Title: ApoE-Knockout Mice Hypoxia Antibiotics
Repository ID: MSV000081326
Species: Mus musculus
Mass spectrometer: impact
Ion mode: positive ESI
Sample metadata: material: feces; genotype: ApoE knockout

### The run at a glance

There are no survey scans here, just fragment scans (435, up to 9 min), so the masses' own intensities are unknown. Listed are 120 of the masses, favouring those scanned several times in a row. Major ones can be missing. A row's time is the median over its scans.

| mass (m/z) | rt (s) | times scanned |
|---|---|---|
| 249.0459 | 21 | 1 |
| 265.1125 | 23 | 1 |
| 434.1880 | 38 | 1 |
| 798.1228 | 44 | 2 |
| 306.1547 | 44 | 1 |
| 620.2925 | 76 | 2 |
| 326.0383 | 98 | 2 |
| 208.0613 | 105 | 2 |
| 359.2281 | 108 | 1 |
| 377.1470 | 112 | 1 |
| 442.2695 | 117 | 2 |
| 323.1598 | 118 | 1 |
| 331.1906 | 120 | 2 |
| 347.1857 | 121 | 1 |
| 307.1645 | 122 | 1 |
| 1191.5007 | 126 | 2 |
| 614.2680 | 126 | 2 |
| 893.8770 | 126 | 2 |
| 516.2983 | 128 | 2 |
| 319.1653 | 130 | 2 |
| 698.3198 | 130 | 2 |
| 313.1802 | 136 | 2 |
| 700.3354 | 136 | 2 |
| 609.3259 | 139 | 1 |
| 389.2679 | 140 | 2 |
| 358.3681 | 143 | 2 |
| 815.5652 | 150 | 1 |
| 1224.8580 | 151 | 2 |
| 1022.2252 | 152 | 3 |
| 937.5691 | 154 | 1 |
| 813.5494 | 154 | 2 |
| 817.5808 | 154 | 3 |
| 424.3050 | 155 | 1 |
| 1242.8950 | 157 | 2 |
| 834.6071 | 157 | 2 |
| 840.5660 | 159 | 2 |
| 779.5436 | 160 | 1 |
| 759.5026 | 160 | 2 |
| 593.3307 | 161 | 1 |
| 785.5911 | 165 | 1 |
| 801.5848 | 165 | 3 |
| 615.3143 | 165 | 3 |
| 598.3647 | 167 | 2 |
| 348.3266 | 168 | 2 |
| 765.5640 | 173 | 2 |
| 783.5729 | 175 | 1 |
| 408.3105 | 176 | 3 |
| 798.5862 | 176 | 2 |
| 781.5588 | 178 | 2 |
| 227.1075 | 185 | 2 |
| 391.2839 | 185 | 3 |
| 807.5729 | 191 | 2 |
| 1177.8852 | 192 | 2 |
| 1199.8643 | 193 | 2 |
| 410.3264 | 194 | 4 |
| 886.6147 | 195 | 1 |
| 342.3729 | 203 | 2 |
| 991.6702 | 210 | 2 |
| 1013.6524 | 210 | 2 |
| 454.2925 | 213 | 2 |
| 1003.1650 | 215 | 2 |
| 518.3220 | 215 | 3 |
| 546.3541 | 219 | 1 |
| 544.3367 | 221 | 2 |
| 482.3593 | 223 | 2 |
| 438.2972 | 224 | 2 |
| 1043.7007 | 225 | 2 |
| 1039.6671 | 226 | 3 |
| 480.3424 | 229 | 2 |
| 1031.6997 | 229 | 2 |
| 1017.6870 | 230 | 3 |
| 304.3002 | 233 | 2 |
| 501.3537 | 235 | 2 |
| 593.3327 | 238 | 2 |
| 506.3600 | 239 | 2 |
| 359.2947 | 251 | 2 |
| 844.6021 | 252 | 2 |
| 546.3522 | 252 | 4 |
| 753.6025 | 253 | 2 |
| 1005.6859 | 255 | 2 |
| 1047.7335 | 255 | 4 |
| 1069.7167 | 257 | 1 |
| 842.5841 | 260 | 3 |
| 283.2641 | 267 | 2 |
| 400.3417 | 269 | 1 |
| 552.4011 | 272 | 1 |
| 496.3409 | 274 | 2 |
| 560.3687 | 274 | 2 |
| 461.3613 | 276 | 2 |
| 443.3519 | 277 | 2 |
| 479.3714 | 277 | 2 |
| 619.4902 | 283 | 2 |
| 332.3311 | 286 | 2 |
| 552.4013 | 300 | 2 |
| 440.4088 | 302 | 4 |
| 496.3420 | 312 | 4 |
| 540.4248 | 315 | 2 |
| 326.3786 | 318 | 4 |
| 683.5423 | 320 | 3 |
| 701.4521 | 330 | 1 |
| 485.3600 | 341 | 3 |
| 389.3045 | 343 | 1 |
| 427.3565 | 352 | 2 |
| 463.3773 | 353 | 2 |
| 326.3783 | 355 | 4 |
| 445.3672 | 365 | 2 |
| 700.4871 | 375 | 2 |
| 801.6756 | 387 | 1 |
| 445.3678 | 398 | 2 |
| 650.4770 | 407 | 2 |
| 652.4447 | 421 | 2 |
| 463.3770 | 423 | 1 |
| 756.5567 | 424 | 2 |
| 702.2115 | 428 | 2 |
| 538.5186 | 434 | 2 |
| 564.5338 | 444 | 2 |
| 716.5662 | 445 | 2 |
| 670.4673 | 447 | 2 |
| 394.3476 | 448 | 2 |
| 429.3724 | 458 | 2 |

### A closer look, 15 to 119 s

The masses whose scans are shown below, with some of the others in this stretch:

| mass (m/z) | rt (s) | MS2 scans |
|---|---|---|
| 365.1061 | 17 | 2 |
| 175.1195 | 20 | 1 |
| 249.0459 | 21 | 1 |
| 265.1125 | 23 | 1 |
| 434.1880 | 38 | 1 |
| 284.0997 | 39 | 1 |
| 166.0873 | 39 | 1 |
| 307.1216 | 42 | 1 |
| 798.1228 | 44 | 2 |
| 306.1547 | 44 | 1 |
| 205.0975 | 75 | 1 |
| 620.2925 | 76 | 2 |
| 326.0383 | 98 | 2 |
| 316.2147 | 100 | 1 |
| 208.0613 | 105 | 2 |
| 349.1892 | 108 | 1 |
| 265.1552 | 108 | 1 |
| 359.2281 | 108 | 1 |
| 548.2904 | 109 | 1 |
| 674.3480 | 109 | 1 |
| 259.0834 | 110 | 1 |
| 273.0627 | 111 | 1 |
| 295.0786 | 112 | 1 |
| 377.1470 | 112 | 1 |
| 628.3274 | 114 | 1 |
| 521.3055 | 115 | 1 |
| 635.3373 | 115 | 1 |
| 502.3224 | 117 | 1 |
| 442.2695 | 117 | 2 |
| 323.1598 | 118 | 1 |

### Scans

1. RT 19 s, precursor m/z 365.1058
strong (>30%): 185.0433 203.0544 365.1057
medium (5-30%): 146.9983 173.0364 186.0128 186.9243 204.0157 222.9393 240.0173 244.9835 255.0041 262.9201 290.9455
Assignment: Ion formula C12H22NaO11+; adduct and structure open. This scan alone may not settle the call. Much of the strong signal is not assigned to this ion.

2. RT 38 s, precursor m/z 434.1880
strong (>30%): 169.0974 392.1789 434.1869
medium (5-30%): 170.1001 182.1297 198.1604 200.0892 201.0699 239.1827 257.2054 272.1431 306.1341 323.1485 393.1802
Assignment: C17H32N5O4S2+; most likely C17H31N5O4S2 as [M+H]+. No structure assigned. This scan alone may not settle the call. Estimated probability 0.80.
Annotated peaks:
- 434.1869 = C17H32N5O4S2+ (precursor)
- 392.1789 = C15H30N5O3S2+ loss of C2H2O
- 323.1485 = C16H25N3S2+•
- 272.1431 = C12H22N3O2S+ loss of C5H10N2O2S
- 257.2054 = C14H29N2S+ loss of C3H3N3O4S
- 198.1604 = C10H20N3O+
- 182.1297 = C9H16N3O+
- 169.0974 = C8H13N2O2+

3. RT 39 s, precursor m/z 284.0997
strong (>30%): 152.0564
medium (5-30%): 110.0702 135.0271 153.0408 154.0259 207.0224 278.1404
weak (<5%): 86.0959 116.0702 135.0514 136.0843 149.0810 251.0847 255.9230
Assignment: C10H14N5O5+; most likely C10H13N5O5 as [M+H]+. No structure assigned. This scan alone may not settle the call. Estimated probability 0.80.
Annotated peaks:
- 153.0408 = C5H5N4O2+ loss of C5H9NO3
- 152.0564 = C5H6N5O+ loss of C5H8O4
- 116.0702 = C5H10NO2+ loss of C5H4N4O3
Structure candidates for C10H13N5O5 [M+H]+, most likely first:
- Guanosine, Nc1nc2c(ncn2C2OC(CO)C(O)C2O)c(=O)[nH]1: 0.31
- Crotonoside, Nc1nc(O)nc2c1ncn2C1OC(CO)C(O)C1O: 0.03
- 7-beta-Ribofuranosylguanine, Nc1nc2ncn(C3OC(CO)C(O)C3O)c2c(=O)[nH]1: 0.03
- not listed: 0.63

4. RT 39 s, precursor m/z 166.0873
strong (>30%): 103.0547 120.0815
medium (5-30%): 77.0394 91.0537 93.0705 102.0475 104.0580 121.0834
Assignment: Tentatively Phenylalanine, NC(Cc1ccccc1)C(=O)O or a related isomer (C9H11NO2, [M+H]+). Estimated probability 0.53.
Annotated peaks:
- 120.0815 = C8H10N+ loss of CH2O2
- 103.0547 = C8H7+ loss of CH5NO2
- 93.0705 = C7H9+ loss of C2H3NO2
- 91.0537 = C7H7+ loss of C2H5NO2
- 77.0394 = C6H5+ loss of C3H7NO2
Structure candidates for C9H11NO2 [M+H]+, most likely first:
- Phenylalanine, NC(Cc1ccccc1)C(=O)O: 0.36
- not listed: 0.64

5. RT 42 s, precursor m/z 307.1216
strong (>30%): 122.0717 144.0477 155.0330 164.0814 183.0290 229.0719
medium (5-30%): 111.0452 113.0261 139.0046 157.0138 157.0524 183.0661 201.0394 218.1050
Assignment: Ion formula probably C14H19N4O2S+. Estimated probability 0.54.
Annotated peaks:
- 229.0719 = C11H9N4O2+
- 218.1050 = C12H14N2O2+•
- 183.0661 = C10H7N4+
- 164.0814 = C8H10N3O+ loss of C6H9NOS
- 157.0524 = C10H7NO+•
- 144.0477 = C6H10NOS+ loss of C8H9N3O
- 122.0717 = C6H8N3+ loss of C8H11NO2S
Structure candidates for C14H19N4O2S [M]+, most likely first:
- CC(=O)OCCc1sc[n+](Cc2cnc(C)nc2N)c1C: 0.16
- CC(=O)Nc1ccc(C[n+]2csc(CCO)c2C)c(N)n1: 0.04
- not listed: 0.80

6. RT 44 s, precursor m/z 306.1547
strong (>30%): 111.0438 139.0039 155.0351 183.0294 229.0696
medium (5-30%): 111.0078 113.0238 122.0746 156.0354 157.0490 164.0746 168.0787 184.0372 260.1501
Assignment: Ion formula probably C13H24NO7+. This scan alone may not settle the call.

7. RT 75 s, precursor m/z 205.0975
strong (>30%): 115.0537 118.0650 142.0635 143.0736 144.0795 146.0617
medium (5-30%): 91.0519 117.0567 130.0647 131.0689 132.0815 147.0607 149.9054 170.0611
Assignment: C11H13N2O2+; most likely C11H12N2O2 as [M+H]+. No structure assigned. This scan alone may not settle the call. Estimated probability 0.92.
Annotated peaks:
- 170.0611 = C11H8NO+ loss of H2O + NH3
- 143.0736 = C10H9N+•
- 132.0815 = C9H10N+ loss of C2H3NO2
- 130.0647 = C9H8N+ loss of C2H5NO2
- 118.0650 = C8H8N+ loss of C3H5NO2
- 117.0567 = C8H7N+•
- 115.0537 = C9H7+ loss of C2H6N2O2

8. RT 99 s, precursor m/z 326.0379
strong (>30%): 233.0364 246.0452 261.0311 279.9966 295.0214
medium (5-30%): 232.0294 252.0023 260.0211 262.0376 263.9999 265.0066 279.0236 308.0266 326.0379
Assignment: Likely Urothion, CSc1c(C(O)CO)sc2nc3nc(N)[nH]c(=O)c3nc12 (C11H11N5O3S2, [M+H]+). Estimated probability 0.77.
Annotated peaks:
- 326.0379 = C11H12N5O3S2+ (precursor)
- 308.0266 = C11H10N5O2S2+ loss of H2O
- 279.9966 = C9H6N5O2S2+ loss of C2H6O
- 279.0236 = C10H9N5OS2+•
- 263.9999 = C9H6N5OS2+ (*c1sc2nc3nc(N)[nH]c(=O)c3nc2c1SC)
- 261.0311 = C10H7N5O2S+•
- 246.0452 = C10H8N5OS+ loss of CH4O2S
- 233.0364 = C9H7N5OS+•
- 232.0294 = C9H6N5OS+ loss of C2H6O2S
Structure candidates for C11H11N5O3S2 [M+H]+, most likely first:
- Urothion, CSc1c(C(O)CO)sc2nc3nc(N)[nH]c(=O)c3nc12: 0.77
- not listed: 0.23

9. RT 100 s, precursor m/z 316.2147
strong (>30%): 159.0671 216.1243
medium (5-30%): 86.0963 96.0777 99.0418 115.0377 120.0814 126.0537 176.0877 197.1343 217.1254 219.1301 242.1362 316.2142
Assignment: By mass alone: 86.0963 C5H12N+. Formula: undetermined. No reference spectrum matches.

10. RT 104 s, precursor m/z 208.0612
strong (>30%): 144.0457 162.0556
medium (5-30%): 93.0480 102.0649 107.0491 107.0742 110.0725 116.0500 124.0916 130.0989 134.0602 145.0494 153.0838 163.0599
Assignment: Ion formula C10H10NO4+; adduct and structure open. This scan alone may not settle the call. Estimated probability 0.97.
Annotated peaks:
- 162.0556 = C9H8NO2+ loss of CH2O2
- 134.0602 = C8H8NO+ loss of C2H2O3
- 116.0500 = C8H6N+ loss of C2H4O4
- 107.0491 = C7H7O+ loss of C3H3NO3

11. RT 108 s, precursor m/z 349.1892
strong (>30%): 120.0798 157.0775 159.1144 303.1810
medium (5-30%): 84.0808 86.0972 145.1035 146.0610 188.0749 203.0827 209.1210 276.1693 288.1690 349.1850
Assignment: By mass alone: 86.0972 C5H12N+, 84.0808 C5H10N+. Formula: undetermined. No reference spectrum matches.

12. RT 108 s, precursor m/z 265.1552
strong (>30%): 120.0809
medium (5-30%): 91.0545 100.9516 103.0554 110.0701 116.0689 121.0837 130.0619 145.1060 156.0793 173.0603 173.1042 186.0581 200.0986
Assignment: Ion formula probably C14H21N2O3+. This scan alone may not settle the call.

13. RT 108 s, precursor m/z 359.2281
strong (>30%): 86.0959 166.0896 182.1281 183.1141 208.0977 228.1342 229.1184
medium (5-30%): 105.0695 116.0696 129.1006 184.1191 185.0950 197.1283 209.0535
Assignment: C16H31N4O5+; most likely C16H30N4O5 as [M+H]+. No structure assigned. This scan alone may not settle the call. Estimated probability 0.93.
Annotated peaks:
- 229.1184 = C10H17N2O4+ loss of C6H14N2O
- 228.1342 = C10H18N3O3+ loss of C6H13NO2
- 197.1283 = C10H17N2O2+ loss of C6H14N2O3
- 185.0950 = C11H11N3+•
- 182.1281 = C9H16N3O+ loss of C7H15NO4
- 105.0695 = C8H9+
- 86.0959 = C5H12N+
Structure candidates for C16H30N4O5 [M+H]+, most likely first:
- Ile-Gln-Val, CCC(C)C(N)C(=O)NC(CCC(N)=O)C(=O)NC(C(=O)O)C(C)C: 0.17
- Leu-Gln-Val, CC(C)CC(N)C(=O)NC(CCC(N)=O)C(=O)NC(C(=O)O)C(C)C: 0.08
- not listed: 0.75

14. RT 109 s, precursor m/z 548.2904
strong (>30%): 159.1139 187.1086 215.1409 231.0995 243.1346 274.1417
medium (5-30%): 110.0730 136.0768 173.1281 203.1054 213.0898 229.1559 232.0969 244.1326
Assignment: C23H42N5O10+; most likely C23H41N5O10 as [M+H]+. No structure assigned. This scan alone may not settle the call. Estimated probability 0.86.
Annotated peaks:
- 244.1326 = C15H18NO2+
- 243.1346 = C11H19N2O4+
- 232.0969 = C13H14NO3+
- 231.0995 = C12H13N3O2+•
- 229.1559 = C11H21N2O3+
- 215.1409 = C13H17N3+•
- 213.0898 = C12H11N3O+•
- 203.1054 = C11H13N3O+•
- 187.1086 = C8H15N2O3+
- 173.1281 = C8H17N2O2+
- 159.1139 = C7H15N2O2+
- 136.0768 = C8H10NO+
Structure candidates for C23H41N5O10 [M+H]+, most likely first:
- CC(C)CC(NC(=O)C(NC(=O)C(N)CO)C(C)C)C(=O)NC(CCC(=O)O)C(=O)NC(C(=O)O)C(C)O (in silico): 0.11
- not listed: 0.89

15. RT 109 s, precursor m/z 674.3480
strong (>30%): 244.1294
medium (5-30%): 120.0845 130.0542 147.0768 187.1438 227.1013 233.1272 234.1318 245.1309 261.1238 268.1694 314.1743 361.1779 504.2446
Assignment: Ion formula probably C32H48N7O9+. Estimated probability 0.52.
Annotated peaks:
- 268.1694 = C18H22NO+
- 261.1238 = C14H17N2O3+
- 187.1438 = C9H19N2O2+
- 147.0768 = C5H11N2O3+
Structure candidates for C32H47N7O9 [M+H]+, most likely first:
- CC(N)C(=O)NC(C(=O)N1CCCC1C(=O)NC(Cc1ccc(O)cc1)C(=O)N1CCCC1C(=O)NC(CCC(N)=O)C(=O)O)C(C)C: 0.15
- not listed: 0.85

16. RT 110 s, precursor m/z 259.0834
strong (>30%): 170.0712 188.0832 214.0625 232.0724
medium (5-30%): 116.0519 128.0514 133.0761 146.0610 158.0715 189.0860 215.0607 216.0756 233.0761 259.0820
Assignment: C12H11N4O3+; most likely C12H10N4O3 as [M+H]+. No structure assigned. Estimated probability 0.96. Class: Pteridines and derivatives.
Annotated peaks:
- 259.0820 = C12H11N4O3+ (precursor)
- 232.0724 = C11H10N3O3+ loss of HCN
- 214.0625 = C11H8N3O2+ loss of CH3NO
- 170.0712 = C10H8N3+ loss of C2H3NO3
- 158.0715 = C9H8N3+ loss of C3H3NO3
- 146.0610 = C9H8NO+ loss of C3H3N3O2
- 133.0761 = C8H9N2+ loss of C4H2N2O3
Structure candidates for C12H10N4O3 [M+H]+, most likely first:
- 11-hydroxylumichrome, Cc1cc2nc3[nH]c(=O)[nH]c(=O)c3nc2cc1CO: 0.30
- 8-(hydroxymethyl)-7-methyl-1H-benzo[g]pteridine-2,4-dione, Cc1cc2nc3c(=O)[nH]c(=O)nc-3[nH]c2cc1CO (in silico): 0.06
- not listed: 0.64

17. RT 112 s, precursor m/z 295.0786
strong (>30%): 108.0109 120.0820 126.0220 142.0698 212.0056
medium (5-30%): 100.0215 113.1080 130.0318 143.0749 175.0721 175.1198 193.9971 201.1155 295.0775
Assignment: Ion formula probably C10H19N2O4S2+. This scan alone may not settle the call. Estimated probability 0.73.
Annotated peaks:
- 295.0775 = C10H19N2O4S2+ (precursor)
- 212.0056 = C5H10NO4S2+ loss of C5H9N
- 193.9971 = C8H6N2S2+•
- 175.0721 = C6H11N2O4+ loss of C4H8S2
- 130.0318 = C5H8NOS+ loss of C5H11NO3S
- 126.0220 = C2H8NO3S+ loss of C8H11NOS
- 113.1080 = C6H13N2+ loss of C4H6O4S2
- 108.0109 = C2H6NO2S+ loss of C8H13NO2S
- 100.0215 = C4H6NS+ loss of C6H13NO4S
Structure candidates for C10H18N2O4S2 [M+H]+, most likely first:
- CCC(C)C1=NC(C(=O)NCCS(=O)(=O)O)CS1: 0.30
- not listed: 0.70

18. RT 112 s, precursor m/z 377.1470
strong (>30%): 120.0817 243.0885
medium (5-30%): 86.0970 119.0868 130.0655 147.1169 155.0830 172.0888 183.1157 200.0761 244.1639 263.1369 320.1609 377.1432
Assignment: Ion formula probably C20H22N2NaO4+. Estimated probability 0.54.
Annotated peaks:
- 377.1432 = C20H22N2NaO4+ (precursor)
- 243.0885 = C15H12N2Na+ loss of C5H10O4
- 172.0888 = C12H12O+•
- 147.1169 = C11H15+
- 130.0655 = C9H8N+
- 120.0817 = C8H10N+
- 86.0970 = C5H12N+

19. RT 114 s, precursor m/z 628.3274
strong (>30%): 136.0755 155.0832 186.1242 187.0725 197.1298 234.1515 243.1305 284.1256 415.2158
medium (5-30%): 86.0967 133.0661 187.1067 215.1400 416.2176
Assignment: C27H46N7O10+; most likely C27H45N7O10 as [M+H]+. No structure assigned. This scan alone may not settle the call. Estimated probability 0.84.
Annotated peaks:
- 415.2158 = C13H31N6O9+
- 243.1305 = C6H19N4O6+
- 215.1400 = C10H19N2O3+
- 197.1298 = C10H17N2O2+
- 186.1242 = C8H16N3O2+
- 136.0755 = C8H10NO+
- 86.0967 = C5H12N+

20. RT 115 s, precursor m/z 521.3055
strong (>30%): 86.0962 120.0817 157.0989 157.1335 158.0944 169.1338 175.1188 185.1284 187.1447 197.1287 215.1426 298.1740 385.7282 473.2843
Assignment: By mass alone: 169.1338 C9H17N2O+, 120.0817 C8H10N+, 86.0962 C5H12N+. Formula: undetermined. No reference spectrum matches.

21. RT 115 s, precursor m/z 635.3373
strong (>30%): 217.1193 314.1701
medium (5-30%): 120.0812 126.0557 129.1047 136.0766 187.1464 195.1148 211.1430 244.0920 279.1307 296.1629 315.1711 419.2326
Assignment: Ion formula probably C30H47N6O9+. This scan alone may not settle the call. Estimated probability 0.73.
Annotated peaks:
- 419.2326 = C23H33NO6+•
- 279.1307 = C9H19N4O6+
- 211.1430 = C9H17N5O+•
- 136.0766 = C8H10NO+
- 126.0557 = C6H8NO2+
- 120.0812 = C8H10N+

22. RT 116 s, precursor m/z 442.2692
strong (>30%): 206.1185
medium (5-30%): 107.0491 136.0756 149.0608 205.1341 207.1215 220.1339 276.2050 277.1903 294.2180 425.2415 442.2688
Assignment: C25H36N3O4+; most likely C25H35N3O4 as [M+H]+. No structure assigned. Estimated probability 0.85. Class: Phenols.
Annotated peaks:
- 442.2688 = C25H36N3O4+ (precursor)
- 425.2415 = C25H33N2O4+ loss of NH3
- 294.2180 = C16H28N3O2+ loss of C9H8O2
- 277.1903 = C16H25N2O2+ loss of C9H11NO2
- 220.1339 = C13H18NO2+
- 206.1185 = C12H16NO2+
- 205.1341 = C12H17N2O+
- 149.0608 = C9H9O2+
- 136.0756 = C8H10NO+
- 107.0491 = C7H7O+
Structure candidates for C25H35N3O4 [M+H]+, most likely first:
- NCCCCN(CCCNC(=O)CCc1ccc(O)cc1)C(=O)CCc1ccc(O)cc1 (in silico): 0.11
- O=C(CCc1ccc(O)cc1)NCCCCNCCCNC(=O)CCc1ccc(O)cc1 (in silico): 0.05
- not listed: 0.84

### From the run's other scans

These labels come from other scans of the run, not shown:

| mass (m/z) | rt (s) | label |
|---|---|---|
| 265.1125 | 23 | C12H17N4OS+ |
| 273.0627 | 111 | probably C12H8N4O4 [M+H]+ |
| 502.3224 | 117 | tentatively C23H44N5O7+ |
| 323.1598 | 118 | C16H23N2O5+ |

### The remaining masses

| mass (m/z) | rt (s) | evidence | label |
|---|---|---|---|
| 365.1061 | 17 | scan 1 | probably C12H22NaO11+ (the spectrum may be mixed) |
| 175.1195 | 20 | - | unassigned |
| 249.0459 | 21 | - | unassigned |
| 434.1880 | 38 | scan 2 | probably C17H31N5O4S2 [M+H]+ |
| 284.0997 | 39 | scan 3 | probably C10H13N5O5 [M+H]+ |
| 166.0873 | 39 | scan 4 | tentatively Phenylalanine or an isomer, C9H11NO2 [M+H]+ |
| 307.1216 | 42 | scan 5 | tentatively C14H19N4O2S+ |
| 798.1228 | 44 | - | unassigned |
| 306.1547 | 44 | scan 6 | tentatively C13H24NO7+ |
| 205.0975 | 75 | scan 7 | probably C11H12N2O2 [M+H]+ |
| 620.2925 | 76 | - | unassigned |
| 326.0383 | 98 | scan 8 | likely Urothion, C11H11N5O3S2 [M+H]+ |
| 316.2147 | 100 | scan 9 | unassigned |
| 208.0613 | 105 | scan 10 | probably C10H10NO4+ |
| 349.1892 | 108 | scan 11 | unassigned |
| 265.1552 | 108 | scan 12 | tentatively C14H21N2O3+ |
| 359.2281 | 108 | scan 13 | probably C16H30N4O5 [M+H]+ |
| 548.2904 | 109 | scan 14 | probably C23H41N5O10 [M+H]+ |
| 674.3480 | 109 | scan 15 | tentatively C32H48N7O9+ |
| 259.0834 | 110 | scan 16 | probably C12H10N4O3 [M+H]+ |
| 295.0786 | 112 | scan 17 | tentatively C10H19N2O4S2+ |
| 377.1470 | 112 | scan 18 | tentatively C20H22N2NaO4+ |
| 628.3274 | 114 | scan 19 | probably C27H45N7O10 [M+H]+ |
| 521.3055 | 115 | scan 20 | unassigned |
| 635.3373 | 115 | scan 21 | tentatively C30H47N6O9+ |
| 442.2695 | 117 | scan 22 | probably C25H35N3O4 [M+H]+ |